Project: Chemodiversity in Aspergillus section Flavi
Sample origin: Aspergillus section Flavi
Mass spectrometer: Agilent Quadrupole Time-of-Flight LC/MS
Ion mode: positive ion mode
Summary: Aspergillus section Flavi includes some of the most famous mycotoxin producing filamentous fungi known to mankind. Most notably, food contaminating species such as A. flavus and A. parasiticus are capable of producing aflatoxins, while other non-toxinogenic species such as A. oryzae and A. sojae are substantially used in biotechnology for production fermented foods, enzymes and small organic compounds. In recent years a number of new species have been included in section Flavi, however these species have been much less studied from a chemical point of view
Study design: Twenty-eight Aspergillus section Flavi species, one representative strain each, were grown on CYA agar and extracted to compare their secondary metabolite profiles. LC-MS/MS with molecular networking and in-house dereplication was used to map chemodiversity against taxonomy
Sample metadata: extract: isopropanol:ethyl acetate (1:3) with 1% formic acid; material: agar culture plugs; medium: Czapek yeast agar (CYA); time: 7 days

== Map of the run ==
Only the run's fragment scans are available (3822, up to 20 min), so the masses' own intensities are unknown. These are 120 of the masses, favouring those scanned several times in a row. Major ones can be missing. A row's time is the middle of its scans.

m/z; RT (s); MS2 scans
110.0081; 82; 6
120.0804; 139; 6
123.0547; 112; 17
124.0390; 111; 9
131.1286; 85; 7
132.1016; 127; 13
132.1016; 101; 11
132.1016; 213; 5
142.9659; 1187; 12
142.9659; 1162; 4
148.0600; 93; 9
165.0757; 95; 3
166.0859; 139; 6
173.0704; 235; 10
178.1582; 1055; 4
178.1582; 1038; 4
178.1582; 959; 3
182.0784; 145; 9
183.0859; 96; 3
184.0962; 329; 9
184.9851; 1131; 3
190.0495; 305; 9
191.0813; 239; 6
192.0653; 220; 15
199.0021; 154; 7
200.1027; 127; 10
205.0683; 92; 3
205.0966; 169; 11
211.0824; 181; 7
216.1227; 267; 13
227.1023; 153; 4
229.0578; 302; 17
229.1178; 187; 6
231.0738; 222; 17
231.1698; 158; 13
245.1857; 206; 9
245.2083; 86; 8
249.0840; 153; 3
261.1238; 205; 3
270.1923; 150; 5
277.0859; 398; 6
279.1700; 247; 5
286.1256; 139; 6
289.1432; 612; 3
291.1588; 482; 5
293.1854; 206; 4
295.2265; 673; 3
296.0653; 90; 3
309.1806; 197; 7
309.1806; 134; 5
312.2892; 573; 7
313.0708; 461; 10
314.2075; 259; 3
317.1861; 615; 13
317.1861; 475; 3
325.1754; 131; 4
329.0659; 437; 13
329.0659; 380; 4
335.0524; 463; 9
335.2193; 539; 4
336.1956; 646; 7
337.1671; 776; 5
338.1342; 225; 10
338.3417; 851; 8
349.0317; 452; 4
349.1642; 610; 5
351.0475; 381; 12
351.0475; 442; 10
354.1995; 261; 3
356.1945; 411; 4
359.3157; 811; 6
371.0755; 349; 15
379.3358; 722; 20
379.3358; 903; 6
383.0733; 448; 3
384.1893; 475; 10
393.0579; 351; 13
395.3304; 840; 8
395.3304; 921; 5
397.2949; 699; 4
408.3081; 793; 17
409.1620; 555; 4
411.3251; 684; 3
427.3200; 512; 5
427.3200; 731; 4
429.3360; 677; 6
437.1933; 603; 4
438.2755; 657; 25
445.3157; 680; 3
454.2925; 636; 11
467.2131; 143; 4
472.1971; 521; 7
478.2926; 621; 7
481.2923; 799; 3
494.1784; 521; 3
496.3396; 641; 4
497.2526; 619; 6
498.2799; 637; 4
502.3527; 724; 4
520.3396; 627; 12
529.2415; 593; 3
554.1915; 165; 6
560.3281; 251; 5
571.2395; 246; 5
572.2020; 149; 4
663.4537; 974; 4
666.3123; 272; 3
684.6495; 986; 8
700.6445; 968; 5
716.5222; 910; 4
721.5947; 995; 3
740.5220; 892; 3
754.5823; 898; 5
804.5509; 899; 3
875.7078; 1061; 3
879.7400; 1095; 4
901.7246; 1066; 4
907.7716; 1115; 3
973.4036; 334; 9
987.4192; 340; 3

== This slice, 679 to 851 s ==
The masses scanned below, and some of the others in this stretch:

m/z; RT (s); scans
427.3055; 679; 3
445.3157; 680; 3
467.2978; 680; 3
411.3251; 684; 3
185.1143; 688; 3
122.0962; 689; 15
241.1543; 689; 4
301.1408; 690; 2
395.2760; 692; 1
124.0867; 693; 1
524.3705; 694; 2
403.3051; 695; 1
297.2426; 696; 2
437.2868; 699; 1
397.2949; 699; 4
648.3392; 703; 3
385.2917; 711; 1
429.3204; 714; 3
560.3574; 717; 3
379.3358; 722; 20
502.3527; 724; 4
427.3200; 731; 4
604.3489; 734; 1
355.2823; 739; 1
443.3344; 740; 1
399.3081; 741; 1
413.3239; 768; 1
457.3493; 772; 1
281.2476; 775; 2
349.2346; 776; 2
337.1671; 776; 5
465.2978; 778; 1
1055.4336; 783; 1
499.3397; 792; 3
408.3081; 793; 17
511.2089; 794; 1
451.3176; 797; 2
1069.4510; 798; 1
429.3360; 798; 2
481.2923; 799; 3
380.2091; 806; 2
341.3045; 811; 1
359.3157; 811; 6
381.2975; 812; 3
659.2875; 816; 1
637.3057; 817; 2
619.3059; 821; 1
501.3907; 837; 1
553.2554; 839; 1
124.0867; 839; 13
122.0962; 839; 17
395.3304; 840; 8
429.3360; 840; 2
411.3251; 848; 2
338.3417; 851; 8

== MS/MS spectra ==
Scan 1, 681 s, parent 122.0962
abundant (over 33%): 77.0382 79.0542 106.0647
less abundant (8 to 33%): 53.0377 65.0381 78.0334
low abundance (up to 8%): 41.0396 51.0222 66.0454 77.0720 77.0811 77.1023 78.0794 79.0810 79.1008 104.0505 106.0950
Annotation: C8H12N+; most likely C8H11N as [M+H]+. No structure assigned. (p = 0.97). Likely class: Pyridines and derivatives.
Fragment ions: 106.0647 C7H8N+ (loss of CH4) | 79.0542 C6H7+ (loss of C2H5N) | 78.0334 C5H4N+ (loss of C3H8) | 77.0382 C6H5+ (loss of C2H7N) | 65.0381 C5H5+ (loss of C3H7N) | 53.0377 C4H5+ (loss of C4H7N)
Possible structures for C8H11N [M+H]+ (probability): 2,4,6-Trimethylpyridine, Cc1cc(C)nc(C)c1, p=0.28 | 2,3,6-trimethylpyridine, Cc1ccc(C)c(C)n1, p=0.06 | 2,3,5-Trimethylpyridine, Cc1cnc(C)c(C)c1, p=0.04 | other, p=0.62

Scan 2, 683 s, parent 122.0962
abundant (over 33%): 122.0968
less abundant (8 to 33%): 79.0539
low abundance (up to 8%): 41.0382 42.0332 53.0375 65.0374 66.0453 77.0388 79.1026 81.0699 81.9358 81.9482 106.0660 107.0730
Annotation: Ion formula C8H12N+; adduct and structure open. (p = 1.00).
Fragment ions: 122.0968 C8H12N+ precursor | 107.0730 C7H9N+• | 81.0699 C6H9+ (loss of C2H3N) | 79.0539 C6H7+ (loss of C2H5N) | 77.0388 C6H5+ (loss of C2H7N) | 42.0332 C2H4N+ (loss of C6H8) | 41.0382 C3H5+ (loss of C5H7N)

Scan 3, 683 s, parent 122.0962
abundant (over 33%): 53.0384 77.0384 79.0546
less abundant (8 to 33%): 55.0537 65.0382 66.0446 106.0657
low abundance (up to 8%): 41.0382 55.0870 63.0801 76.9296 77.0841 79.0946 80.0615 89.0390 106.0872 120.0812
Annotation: C8H12N+; most likely C8H11N as [M+H]+. No structure assigned. (p = 0.96). Likely class: Pyridines and derivatives.
Fragment ions: 106.0657 C7H8N+ (loss of CH4) | 79.0546 C6H7+ (loss of C2H5N) | 77.0384 C6H5+ (loss of C2H7N) | 65.0382 C5H5+ (loss of C3H7N) | 55.0537 C4H7+ (loss of C4H5N) | 53.0384 C4H5+ (loss of C4H7N) | 41.0382 C3H5+ (loss of C5H7N)
Possible structures for C8H11N [M+H]+ (probability): 2,4,6-Trimethylpyridine, Cc1cc(C)nc(C)c1, p=0.28 | 2,3,6-trimethylpyridine, Cc1ccc(C)c(C)n1, p=0.06 | 2,3,5-Trimethylpyridine, Cc1cnc(C)c(C)c1, p=0.04 | other, p=0.62

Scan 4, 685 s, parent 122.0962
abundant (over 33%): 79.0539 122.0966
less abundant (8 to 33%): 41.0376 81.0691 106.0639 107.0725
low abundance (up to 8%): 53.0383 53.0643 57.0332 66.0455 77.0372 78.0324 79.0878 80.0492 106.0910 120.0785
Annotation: C8H12N+; most likely C8H11N as [M+H]+. No structure assigned. (p = 0.98). Likely class: Pyridines and derivatives.
Fragment ions: 122.0966 C8H12N+ precursor | 107.0725 C7H9N+• | 81.0691 C6H9+ (loss of C2H3N) | 79.0539 C6H7+ (loss of C2H5N) | 53.0383 C4H5+ (loss of C4H7N) | 41.0376 C3H5+ (loss of C5H7N)
Possible structures for C8H11N [M+H]+ (probability): 2,4,6-Trimethylpyridine, Cc1cc(C)nc(C)c1, p=0.48 | 2,3,6-trimethylpyridine, Cc1ccc(C)c(C)n1, p=0.06 | other, p=0.46

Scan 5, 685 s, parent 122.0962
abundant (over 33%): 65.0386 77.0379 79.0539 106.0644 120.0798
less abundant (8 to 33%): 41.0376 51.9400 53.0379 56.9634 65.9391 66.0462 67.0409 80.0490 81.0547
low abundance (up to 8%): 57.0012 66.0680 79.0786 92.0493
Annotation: C8H12N+; most likely C8H11N as [M+H]+. No structure assigned. (p = 0.96). Likely class: Pyridines and derivatives.
Fragment ions: 106.0644 C7H8N+ (loss of CH4) | 92.0493 C6H6N+ (loss of C2H6) | 80.0490 C5H6N+ (loss of C3H6) | 79.0539 C6H7+ (loss of C2H5N) | 77.0379 C6H5+ (loss of C2H7N) | 65.0386 C5H5+ (loss of C3H7N) | 53.0379 C4H5+ (loss of C4H7N) | 41.0376 C3H5+ (loss of C5H7N)
Possible structures for C8H11N [M+H]+ (probability): 2,4,6-Trimethylpyridine, Cc1cc(C)nc(C)c1, p=0.28 | 2,3,6-trimethylpyridine, Cc1ccc(C)c(C)n1, p=0.06 | 2,3,5-Trimethylpyridine, Cc1cnc(C)c(C)c1, p=0.04 | other, p=0.62

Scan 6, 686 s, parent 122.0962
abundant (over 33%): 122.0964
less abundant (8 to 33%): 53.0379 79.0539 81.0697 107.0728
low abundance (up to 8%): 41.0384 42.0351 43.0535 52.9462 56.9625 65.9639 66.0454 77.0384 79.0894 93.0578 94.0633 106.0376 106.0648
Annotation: Ion formula C8H12N+; adduct and structure open. (p = 1.00). Likely class: Pyridines and derivatives.
Fragment ions: 122.0964 C8H12N+ precursor | 107.0728 C7H9N+• | 106.0648 C7H8N+ (loss of CH4) | 93.0578 C6H7N+• | 81.0697 C6H9+ (loss of C2H3N) | 79.0539 C6H7+ (loss of C2H5N) | 77.0384 C6H5+ (loss of C2H7N) | 53.0379 C4H5+ (loss of C4H7N) | 43.0535 C3H7+ (loss of C5H5N) | 41.0384 C3H5+ (loss of C5H7N)

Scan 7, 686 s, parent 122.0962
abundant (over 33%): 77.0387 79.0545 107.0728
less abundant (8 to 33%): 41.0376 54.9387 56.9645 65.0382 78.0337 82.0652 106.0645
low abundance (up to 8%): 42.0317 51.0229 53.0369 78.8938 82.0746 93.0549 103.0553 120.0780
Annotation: C8H12N+; most likely C8H11N as [M+H]+. No structure assigned. (p = 0.96). Likely class: Pyridines and derivatives.
Fragment ions: 107.0728 C7H9N+• | 106.0645 C7H8N+ (loss of CH4) | 82.0652 C5H8N+ (loss of C3H4) | 79.0545 C6H7+ (loss of C2H5N) | 78.0337 C5H4N+ (loss of C3H8) | 77.0387 C6H5+ (loss of C2H7N) | 65.0382 C5H5+ (loss of C3H7N) | 51.0229 C4H3+ (loss of C4H9N) | 41.0376 C3H5+ (loss of C5H7N)
Possible structures for C8H11N [M+H]+ (probability): 2,4,6-Trimethylpyridine, Cc1cc(C)nc(C)c1, p=0.16 | 2,3,5-Trimethylpyridine, Cc1cnc(C)c(C)c1, p=0.09 | 2,3,6-trimethylpyridine, Cc1ccc(C)c(C)n1, p=0.09 | 2,4,5-trimethylpyridine, Cc1cc(C)c(C)cn1, p=0.03 | other, p=0.63

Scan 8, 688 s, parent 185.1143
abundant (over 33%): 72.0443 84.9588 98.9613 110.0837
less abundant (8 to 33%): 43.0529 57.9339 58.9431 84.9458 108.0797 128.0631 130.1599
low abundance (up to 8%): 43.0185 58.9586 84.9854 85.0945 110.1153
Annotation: Reads as inorganic or metal-containing ion. A better scan would help confirm this. (p = 0.78)

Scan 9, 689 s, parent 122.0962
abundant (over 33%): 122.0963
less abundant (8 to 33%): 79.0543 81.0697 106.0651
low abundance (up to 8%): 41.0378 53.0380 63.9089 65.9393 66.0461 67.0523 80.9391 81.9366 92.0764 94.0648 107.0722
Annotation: Ion formula C8H12N+; adduct and structure open. (p = 1.00).
Fragment ions: 122.0963 C8H12N+ precursor | 107.0722 C7H9N+• | 106.0651 C7H8N+ (loss of CH4) | 94.0648 C6H8N+ (loss of C2H4) | 81.0697 C6H9+ (loss of C2H3N) | 79.0543 C6H7+ (loss of C2H5N) | 53.0380 C4H5+ (loss of C4H7N) | 41.0378 C3H5+ (loss of C5H7N)

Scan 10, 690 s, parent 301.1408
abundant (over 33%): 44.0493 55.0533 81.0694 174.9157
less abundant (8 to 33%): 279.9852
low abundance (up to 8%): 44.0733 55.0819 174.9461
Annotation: Ion formula probably C16H22NaO4+. A better scan would help confirm this. Much of the strong signal is not assigned to this ion.

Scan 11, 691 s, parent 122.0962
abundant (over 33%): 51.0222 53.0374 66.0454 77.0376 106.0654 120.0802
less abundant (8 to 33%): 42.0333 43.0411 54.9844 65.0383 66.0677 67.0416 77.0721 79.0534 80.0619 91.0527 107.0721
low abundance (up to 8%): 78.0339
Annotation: Ion formula C8H12N+; adduct and structure open. (p = 1.00).
Fragment ions: 107.0721 C7H9N+• | 106.0654 C7H8N+ (loss of CH4) | 79.0534 C6H7+ (loss of C2H5N) | 78.0339 C5H4N+ (loss of C3H8) | 77.0376 C6H5+ (loss of C2H7N) | 65.0383 C5H5+ (loss of C3H7N) | 51.0222 C4H3+ (loss of C4H9N) | 42.0333 C2H4N+ (loss of C6H8)

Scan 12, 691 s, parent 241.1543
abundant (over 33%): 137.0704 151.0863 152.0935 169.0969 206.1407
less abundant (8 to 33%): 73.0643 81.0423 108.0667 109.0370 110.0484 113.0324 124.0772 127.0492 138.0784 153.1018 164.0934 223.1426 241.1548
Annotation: C12H21N2O3+; most likely C12H20N2O3 as [M+H]+. No structure assigned. (p = 0.94). Likely class: Diazines.
Fragment ions: 241.1548 C12H21N2O3+ precursor | 223.1426 C12H19N2O2+ (loss of H2O) | 206.1407 C12H18N2O+• | 169.0969 C8H13N2O2+ (loss of C4H8O) | 164.0934 C9H12N2O+• | 153.1018 C8H13N2O+ (loss of C4H8O2) | 152.0935 C8H12N2O+• | 151.0863 C8H11N2O+ (loss of C4H10O2) | 138.0784 C7H10N2O+• | 137.0704 C7H9N2O+ (loss of C5H12O2) | 127.0492 C5H7N2O2+ (loss of C7H14O) | 73.0643 C4H9O+ (loss of C8H12N2O2)
Possible structures for C12H20N2O3 [M+H]+ (probability): Neohydroxyaspergillic Acid, CC(C)Cc1ncc(C(O)C(C)C)n(O)c1=O, p=0.19 | CCC(C)(O)c1cnc(CC(C)C)c(=O)n1O, p=0.16 | other, p=0.65

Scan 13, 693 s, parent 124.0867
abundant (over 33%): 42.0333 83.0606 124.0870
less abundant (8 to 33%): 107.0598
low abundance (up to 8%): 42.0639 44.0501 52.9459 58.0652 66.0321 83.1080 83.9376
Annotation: Ion formula C6H10N3+; adduct and structure open. (p = 1.00).
Fragment ions: 124.0870 C6H10N3+ precursor | 107.0598 C6H7N2+ (loss of NH3) | 83.0606 C4H7N2+ (loss of C2H3N) | 44.0501 C2H6N+ (loss of C4H4N2) | 42.0333 C2H4N+ (loss of C4H6N2)

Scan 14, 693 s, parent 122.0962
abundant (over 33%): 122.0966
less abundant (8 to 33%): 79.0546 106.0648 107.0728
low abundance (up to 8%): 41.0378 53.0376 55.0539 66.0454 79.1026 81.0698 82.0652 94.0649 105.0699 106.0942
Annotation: Ion formula C8H12N+; adduct and structure open. (p = 1.00).
Fragment ions: 122.0966 C8H12N+ precursor | 107.0728 C7H9N+• | 106.0648 C7H8N+ (loss of CH4) | 105.0699 C8H9+ (loss of NH3) | 94.0649 C6H8N+ (loss of C2H4) | 82.0652 C5H8N+ (loss of C3H4) | 81.0698 C6H9+ (loss of C2H3N) | 79.0546 C6H7+ (loss of C2H5N) | 53.0376 C4H5+ (loss of C4H7N)

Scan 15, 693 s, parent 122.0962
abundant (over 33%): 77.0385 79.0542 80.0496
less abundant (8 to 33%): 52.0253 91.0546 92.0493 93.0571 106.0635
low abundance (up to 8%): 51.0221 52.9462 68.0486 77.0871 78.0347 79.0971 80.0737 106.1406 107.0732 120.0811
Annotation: C8H12N+; most likely C8H11N as [M+H]+. No structure assigned. (p = 0.95). Likely class: Pyridines and derivatives.
Fragment ions: 92.0493 C6H6N+ (loss of C2H6) | 91.0546 C7H7+ (loss of CH5N) | 80.0496 C5H6N+ (loss of C3H6) | 79.0542 C6H7+ (loss of C2H5N) | 77.0385 C6H5+ (loss of C2H7N) | 68.0486 C4H6N+ (loss of C4H6) | 51.0221 C4H3+ (loss of C4H9N)
Possible structures for C8H11N [M+H]+ (probability): 2,4,6-Trimethylpyridine, Cc1cc(C)nc(C)c1, p=0.16 | 2,3,5-Trimethylpyridine, Cc1cnc(C)c(C)c1, p=0.09 | 2,3,6-trimethylpyridine, Cc1ccc(C)c(C)n1, p=0.09 | 2,4,5-trimethylpyridine, Cc1cc(C)c(C)cn1, p=0.03 | other, p=0.63

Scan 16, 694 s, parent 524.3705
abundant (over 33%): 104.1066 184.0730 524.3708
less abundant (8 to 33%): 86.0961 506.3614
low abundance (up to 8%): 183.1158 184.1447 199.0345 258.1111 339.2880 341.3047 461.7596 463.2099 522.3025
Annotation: LPC 18:0, C26H54NO7P, [M+H]+; lysophosphatidylcholine by its class-specific fragments.
Fragment ions: 524.3708 C26H55NO7P+ precursor | 506.3614 C26H53NO6P+ (loss of H2O) | 341.3047 C21H41O3+ (loss of C5H14NO4P) | 184.0730 C5H15NO4P+ | 104.1066 C5H14NO+ | 86.0961 C5H12N+

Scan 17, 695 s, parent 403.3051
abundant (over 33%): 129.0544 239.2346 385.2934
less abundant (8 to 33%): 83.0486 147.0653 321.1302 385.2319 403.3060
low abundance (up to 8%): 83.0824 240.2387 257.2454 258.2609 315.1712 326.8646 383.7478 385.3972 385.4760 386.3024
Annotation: Tentatively Span 40, CCCCCCCCCCCCCCCC(=O)OCC(O)C1OCC(O)C1O or a related isomer (C22H42O6, [M+H]+). A better scan would help confirm this. (p = 0.52).
Fragment ions: 403.3060 C22H43O6+ precursor | 385.2934 C22H41O5+ (loss of H2O) | 147.0653 C6H11O4+ | 129.0544 C6H9O3+ | 83.0486 C5H7O+

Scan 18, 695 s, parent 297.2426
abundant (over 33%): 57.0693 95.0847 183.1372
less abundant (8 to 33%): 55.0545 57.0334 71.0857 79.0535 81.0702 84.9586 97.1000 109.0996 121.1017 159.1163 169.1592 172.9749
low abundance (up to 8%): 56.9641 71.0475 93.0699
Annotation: Ion formula C18H33O3+; adduct and structure open. (p = 1.00).
Fragment ions: 183.1372 C11H19O2+ (loss of C7H14O) | 169.1592 C11H21O+ (loss of C7H12O2) | 159.1163 C12H15+ | 121.1017 C9H13+ (loss of C9H20O3) | 95.0847 C7H11+ | 93.0699 C7H9+ | 81.0702 C6H9+ | 79.0535 C6H7+ | 71.0857 C5H11+ | 57.0693 C4H9+ | 57.0334 C3H5O+ | 55.0545 C4H7+

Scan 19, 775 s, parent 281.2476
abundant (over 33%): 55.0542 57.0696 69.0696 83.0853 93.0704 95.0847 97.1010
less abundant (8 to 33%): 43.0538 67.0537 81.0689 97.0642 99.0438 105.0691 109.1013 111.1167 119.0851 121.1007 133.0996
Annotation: Ion formula C18H33O2+; adduct and structure open. (p = 1.00). Likely class: Fatty Acyls.
Fragment ions: 121.1007 C9H13+ (loss of C9H20O2) | 119.0851 C9H11+ | 111.1167 C8H15+ (loss of C10H18O2) | 109.1013 C8H13+ (loss of C10H20O2) | 105.0691 C8H9+ | 99.0438 C5H7O2+ (loss of C13H26) | 97.1010 C7H13+ (loss of C11H20O2) | 97.0642 C6H9O+ (loss of C12H24O) | 95.0847 C7H11+ (loss of C11H22O2) | 93.0704 C7H9+ (loss of C11H24O2) | 83.0853 C6H11+ (loss of C12H22O2) | 81.0689 C6H9+ | 69.0696 C5H9+ | 67.0537 C5H7+ | 57.0696 C4H9+ | 55.0542 C4H7+ | 43.0538 C3H7+

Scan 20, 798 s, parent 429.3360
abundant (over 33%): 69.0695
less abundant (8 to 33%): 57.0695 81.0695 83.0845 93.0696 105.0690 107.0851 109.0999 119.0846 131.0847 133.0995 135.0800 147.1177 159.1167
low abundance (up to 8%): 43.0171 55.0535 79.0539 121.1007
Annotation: Formula C28H44O3, ion [M+H]+. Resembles Ergosterol peroxide (C1=CC23OOC14CC(O)CCC4(C)C2CCC1(C)C(C(C)C=CC(C)C(C)C)CCC13) but not peak for peak; possibly an isomer. Compound class: Lipids and lipid-like molecules / Steroids and steroid derivatives.
Fragment ions: 159.1167 C12H15+ | 135.0800 C9H11O+ | 131.0847 C10H11+ | 121.1007 C9H13+ | 119.0846 C9H11+ | 107.0851 C8H11+ | 105.0690 C8H9+ | 93.0696 C7H9+ | 83.0845 C6H11+ | 81.0695 C6H9+ | 79.0539 C6H7+ | 69.0695 C5H9+ | 57.0695 C4H9+ | 55.0535 C4H7+

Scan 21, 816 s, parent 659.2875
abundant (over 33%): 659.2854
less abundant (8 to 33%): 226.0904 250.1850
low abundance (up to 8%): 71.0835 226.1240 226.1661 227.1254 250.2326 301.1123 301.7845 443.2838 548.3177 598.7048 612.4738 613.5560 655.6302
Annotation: Tentatively CC(C)(C)c1ccc(OP2(=O)OCC3(CO2)COP(=O)(Oc2ccc(C(C)(C)C)cc2C(C)(C)C)OC3)c(C(C)(C)C)c1 (C33H50O8P2, [M+Na]+). This ion alone may not settle the call. (p = 0.56).
Fragment ions: 659.2854 C33H50NaO8P2+ precursor | 548.3177 C31H50O4P2+• | 227.1254 C10H20NaO4+

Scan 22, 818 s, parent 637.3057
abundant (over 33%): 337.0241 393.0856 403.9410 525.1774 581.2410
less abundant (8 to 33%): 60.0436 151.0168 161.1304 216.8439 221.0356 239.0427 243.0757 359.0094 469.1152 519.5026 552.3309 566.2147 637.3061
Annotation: Comes out with scan 21, and the two masses fit one molecule, C33H50O8P2, as [M+Na]+ there and [M+H]+ here. The ion is then C33H51O8P2+.
Fragment ions: 637.3061 C33H51O8P2+ precursor | 581.2410 C29H43O8P2+ (loss of C4H8) | 525.1774 C25H35O8P2+ (loss of C8H16) | 469.1152 C21H27O8P2+ (loss of C12H24) | 393.0856 C15H23O8P2+ | 239.0427 C4H17O7P2+ | 221.0356 C11H10O3P+
Possible structures for C33H50O8P2 [M+H]+ (probability): CC(C)(C)c1ccc(OP2(=O)OCC3(CO2)COP(=O)(Oc2ccc(C(C)(C)C)cc2C(C)(C)C)OC3)c(C(C)(C)C)c1, p=0.19 | CC(C)(C)c1cccc(C(C)(C)C)c1OP1(=O)OCC2(CO1)COP(=O)(Oc1c(C(C)(C)C)cccc1C(C)(C)C)OC2 (in silico), p=0.05 | other, p=0.76

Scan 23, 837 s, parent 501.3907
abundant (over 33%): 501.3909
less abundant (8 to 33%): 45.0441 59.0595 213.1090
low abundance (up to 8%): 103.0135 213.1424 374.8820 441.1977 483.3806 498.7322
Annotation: Losses from the precursor: H2O to 483.3806. Fragments with one fitting formula: 59.0595 C2H7N2+.

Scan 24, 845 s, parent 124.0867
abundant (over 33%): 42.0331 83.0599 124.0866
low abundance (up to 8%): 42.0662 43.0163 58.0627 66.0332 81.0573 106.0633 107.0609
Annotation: Ion formula C6H10N3+; adduct and structure open. (p = 1.00).
Fragment ions: 124.0866 C6H10N3+ precursor | 107.0609 C6H7N2+ (loss of NH3) | 83.0599 C4H7N2+ (loss of C2H3N) | 66.0332 C4H4N+ (loss of C2H6N2) | 42.0331 C2H4N+ (loss of C4H6N2)

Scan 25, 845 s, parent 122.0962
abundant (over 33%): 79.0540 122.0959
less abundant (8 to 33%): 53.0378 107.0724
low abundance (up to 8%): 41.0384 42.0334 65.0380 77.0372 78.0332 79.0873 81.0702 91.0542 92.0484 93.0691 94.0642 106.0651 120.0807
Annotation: C8H12N+; most likely C8H11N as [M+H]+. No structure assigned. (p = 0.98).
Fragment ions: 122.0959 C8H12N+ precursor | 107.0724 C7H9N+• | 106.0651 C7H8N+ (loss of CH4) | 94.0642 C6H8N+ (loss of C2H4) | 93.0691 C7H9+ (loss of CH3N) | 81.0702 C6H9+ (loss of C2H3N) | 79.0540 C6H7+ (loss of C2H5N) | 53.0378 C4H5+ (loss of C4H7N) | 42.0334 C2H4N+ (loss of C6H8) | 41.0384 C3H5+ (loss of C5H7N)
Possible structures for C8H11N [M+H]+ (probability): 2,4,6-Trimethylpyridine, Cc1cc(C)nc(C)c1, p=0.48 | 2,3,6-trimethylpyridine, Cc1ccc(C)c(C)n1, p=0.06 | other, p=0.46

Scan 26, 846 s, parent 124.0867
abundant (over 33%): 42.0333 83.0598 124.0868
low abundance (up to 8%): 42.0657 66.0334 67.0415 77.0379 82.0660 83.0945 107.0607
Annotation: Ion formula C6H10N3+; adduct and structure open. (p = 0.98).
Fragment ions: 124.0868 C6H10N3+ precursor | 107.0607 C6H7N2+ (loss of NH3) | 83.0598 C4H7N2+ (loss of C2H3N) | 66.0334 C4H4N+ (loss of C2H6N2) | 42.0333 C2H4N+ (loss of C4H6N2)

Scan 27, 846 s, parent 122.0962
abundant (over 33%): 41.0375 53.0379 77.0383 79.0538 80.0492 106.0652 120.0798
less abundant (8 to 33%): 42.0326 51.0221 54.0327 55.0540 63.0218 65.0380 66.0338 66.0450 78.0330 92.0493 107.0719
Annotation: Ion formula C8H12N+; adduct and structure open. (p = 1.00). Likely class: Pyridines and derivatives.
Fragment ions: 107.0719 C7H9N+• | 106.0652 C7H8N+ (loss of CH4) | 92.0493 C6H6N+ (loss of C2H6) | 80.0492 C5H6N+ (loss of C3H6) | 79.0538 C6H7+ (loss of C2H5N) | 78.0330 C5H4N+ (loss of C3H8) | 77.0383 C6H5+ (loss of C2H7N) | 66.0338 C4H4N+ (loss of C4H8) | 65.0380 C5H5+ (loss of C3H7N) | 55.0540 C4H7+ (loss of C4H5N) | 54.0327 C3H4N+ (loss of C5H8) | 53.0379 C4H5+ (loss of C4H7N) | 51.0221 C4H3+ (loss of C4H9N) | 41.0375 C3H5+ (loss of C5H7N)

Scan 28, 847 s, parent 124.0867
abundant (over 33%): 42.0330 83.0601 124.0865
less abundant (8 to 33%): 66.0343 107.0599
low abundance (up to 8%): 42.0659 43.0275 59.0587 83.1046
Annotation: Ion formula C6H10N3+; adduct and structure open. (p = 1.00).
Fragment ions: 124.0865 C6H10N3+ precursor | 107.0599 C6H7N2+ (loss of NH3) | 83.0601 C4H7N2+ (loss of C2H3N) | 66.0343 C4H4N+ (loss of C2H6N2) | 42.0330 C2H4N+ (loss of C4H6N2)

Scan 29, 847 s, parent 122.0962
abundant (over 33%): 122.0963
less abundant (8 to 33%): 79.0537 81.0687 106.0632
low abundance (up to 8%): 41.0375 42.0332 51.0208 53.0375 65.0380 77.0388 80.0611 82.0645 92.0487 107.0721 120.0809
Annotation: Ion formula C8H12N+; adduct and structure open. (p = 1.00). Likely class: Pyridines and derivatives.
Fragment ions: 122.0963 C8H12N+ precursor | 107.0721 C7H9N+• | 92.0487 C6H6N+ (loss of C2H6) | 81.0687 C6H9+ (loss of C2H3N) | 79.0537 C6H7+ (loss of C2H5N) | 77.0388 C6H5+ (loss of C2H7N) | 65.0380 C5H5+ (loss of C3H7N) | 53.0375 C4H5+ (loss of C4H7N) | 42.0332 C2H4N+ (loss of C6H8) | 41.0375 C3H5+ (loss of C5H7N)

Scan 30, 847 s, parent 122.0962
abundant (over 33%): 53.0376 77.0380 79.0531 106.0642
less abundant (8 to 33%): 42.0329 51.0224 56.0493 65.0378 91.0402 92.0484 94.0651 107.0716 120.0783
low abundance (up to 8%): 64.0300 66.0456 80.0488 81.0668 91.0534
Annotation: C8H12N+; most likely C8H11N as [M+H]+. No structure assigned. (p = 0.98). Likely class: Pyridines and derivatives.
Fragment ions: 106.0642 C7H8N+ (loss of CH4) | 94.0651 C6H8N+ (loss of C2H4) | 92.0484 C6H6N+ (loss of C2H6) | 91.0534 C7H7+ (loss of CH5N) | 80.0488 C5H6N+ (loss of C3H6) | 79.0531 C6H7+ (loss of C2H5N) | 77.0380 C6H5+ (loss of C2H7N) | 65.0378 C5H5+ (loss of C3H7N) | 56.0493 C3H6N+ (loss of C5H6) | 53.0376 C4H5+ (loss of C4H7N) | 51.0224 C4H3+ (loss of C4H9N) | 42.0329 C2H4N+ (loss of C6H8)
Possible structures for C8H11N [M+H]+ (probability): 2,4,6-Trimethylpyridine, Cc1cc(C)nc(C)c1, p=0.28 | 2,3,6-trimethylpyridine, Cc1ccc(C)c(C)n1, p=0.06 | 2,3,5-Trimethylpyridine, Cc1cnc(C)c(C)c1, p=0.04 | other, p=0.62

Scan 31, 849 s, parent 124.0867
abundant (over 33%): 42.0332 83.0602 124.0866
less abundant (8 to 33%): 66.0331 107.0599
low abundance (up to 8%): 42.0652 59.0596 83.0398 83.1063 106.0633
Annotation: Ion formula C6H10N3+; adduct and structure open. (p = 1.00).
Fragment ions: 124.0866 C6H10N3+ precursor | 107.0599 C6H7N2+ (loss of NH3) | 83.0602 C4H7N2+ (loss of C2H3N) | 66.0331 C4H4N+ (loss of C2H6N2) | 42.0332 C2H4N+ (loss of C4H6N2)

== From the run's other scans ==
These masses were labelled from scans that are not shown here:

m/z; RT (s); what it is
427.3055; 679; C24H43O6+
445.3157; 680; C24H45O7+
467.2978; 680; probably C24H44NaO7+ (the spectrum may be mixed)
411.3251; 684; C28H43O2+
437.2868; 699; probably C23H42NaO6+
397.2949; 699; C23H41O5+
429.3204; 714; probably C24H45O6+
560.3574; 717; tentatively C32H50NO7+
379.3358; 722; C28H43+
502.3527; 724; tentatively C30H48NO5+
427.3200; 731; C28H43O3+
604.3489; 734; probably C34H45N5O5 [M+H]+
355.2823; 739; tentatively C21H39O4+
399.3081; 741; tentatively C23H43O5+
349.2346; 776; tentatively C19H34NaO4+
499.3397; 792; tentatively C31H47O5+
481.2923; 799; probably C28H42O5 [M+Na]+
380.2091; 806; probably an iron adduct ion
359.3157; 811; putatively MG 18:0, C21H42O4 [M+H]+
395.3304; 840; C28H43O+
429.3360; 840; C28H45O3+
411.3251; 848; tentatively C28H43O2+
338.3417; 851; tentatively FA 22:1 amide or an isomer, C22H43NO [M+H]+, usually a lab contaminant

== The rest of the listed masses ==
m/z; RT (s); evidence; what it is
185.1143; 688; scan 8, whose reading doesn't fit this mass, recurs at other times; unassigned (perhaps background, or a peak's tail)
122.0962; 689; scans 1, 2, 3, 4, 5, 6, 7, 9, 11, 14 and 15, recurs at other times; probably C8H11N [M+H]+ (perhaps background, or a peak's tail)
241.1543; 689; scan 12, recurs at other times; probably C12H20N2O3 [M+H]+ (perhaps background, or a peak's tail)
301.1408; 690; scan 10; tentatively C16H22NaO4+ (the spectrum may be mixed)
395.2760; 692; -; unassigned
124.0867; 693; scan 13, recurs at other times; C6H10N3+ (perhaps background, or a peak's tail)
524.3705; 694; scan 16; LPC 18:0, C26H54NO7P [M+H]+
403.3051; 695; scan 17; tentatively Span 40 or an isomer, C22H42O6 [M+H]+, usually a lab contaminant
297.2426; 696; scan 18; C18H33O3+
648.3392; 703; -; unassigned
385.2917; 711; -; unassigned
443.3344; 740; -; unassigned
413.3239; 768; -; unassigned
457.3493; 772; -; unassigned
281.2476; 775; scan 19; C18H33O2+
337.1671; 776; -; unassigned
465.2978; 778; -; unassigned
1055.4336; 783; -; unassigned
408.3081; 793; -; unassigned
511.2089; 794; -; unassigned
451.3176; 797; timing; probably [M+Na]+ of the molecule that gives 429.3360 (tentatively Ergosterol peroxide or an isomer)
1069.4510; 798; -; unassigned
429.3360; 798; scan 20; tentatively Ergosterol peroxide or an isomer, C28H44O3 [M+H]+
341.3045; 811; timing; probably [M+H-H2O]+ of the molecule that gives 359.3157 (putatively MG 18:0)
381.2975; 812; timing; probably [M+Na]+ of the molecule that gives 359.3157 (putatively MG 18:0)
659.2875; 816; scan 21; tentatively CC(C)(C)c1ccc(OP2(=O)OCC3(CO2)COP(=O)(Oc2ccc(C(C)(C)C)cc2C(C)(C)C)OC3)c(C(C)(C)C)c1, C33H50O8P2 [M+Na]+, usually a lab contaminant
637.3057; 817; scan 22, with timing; probably [M+H]+ of the molecule that gives 659.2875 (C33H50O8P2), usually a lab contaminant
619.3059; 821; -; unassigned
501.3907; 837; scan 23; unassigned
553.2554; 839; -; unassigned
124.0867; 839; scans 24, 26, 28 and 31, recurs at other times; C6H10N3+ (perhaps background, or a peak's tail)
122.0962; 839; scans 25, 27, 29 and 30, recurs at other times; probably C8H11N [M+H]+ (perhaps background, or a peak's tail)

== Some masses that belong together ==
- At 798 s, 2 masses probably come from one molecule, tentatively Ergosterol peroxide or an isomer (C28H44O3): 429.3360 [M+H]+ and 451.3176 [M+Na]+.
- At 811 s, 3 masses probably come from one molecule, putatively MG 18:0 (C21H42O4): 359.3157 [M+H]+, 381.2975 [M+Na]+ and 341.3045 [M+H-H2O]+.
- At 816 s, 2 masses probably come from one molecule, tentatively CC(C)(C)c1ccc(OP2(=O)OCC3(CO2)COP(=O)(Oc2ccc(C(C)(C)C)cc2C(C)(C)C)OC3)c(C(C)(C)C)c1 (C33H50O8P2), usually a lab contaminant: 659.2875 [M+Na]+ and 637.3057 [M+H]+.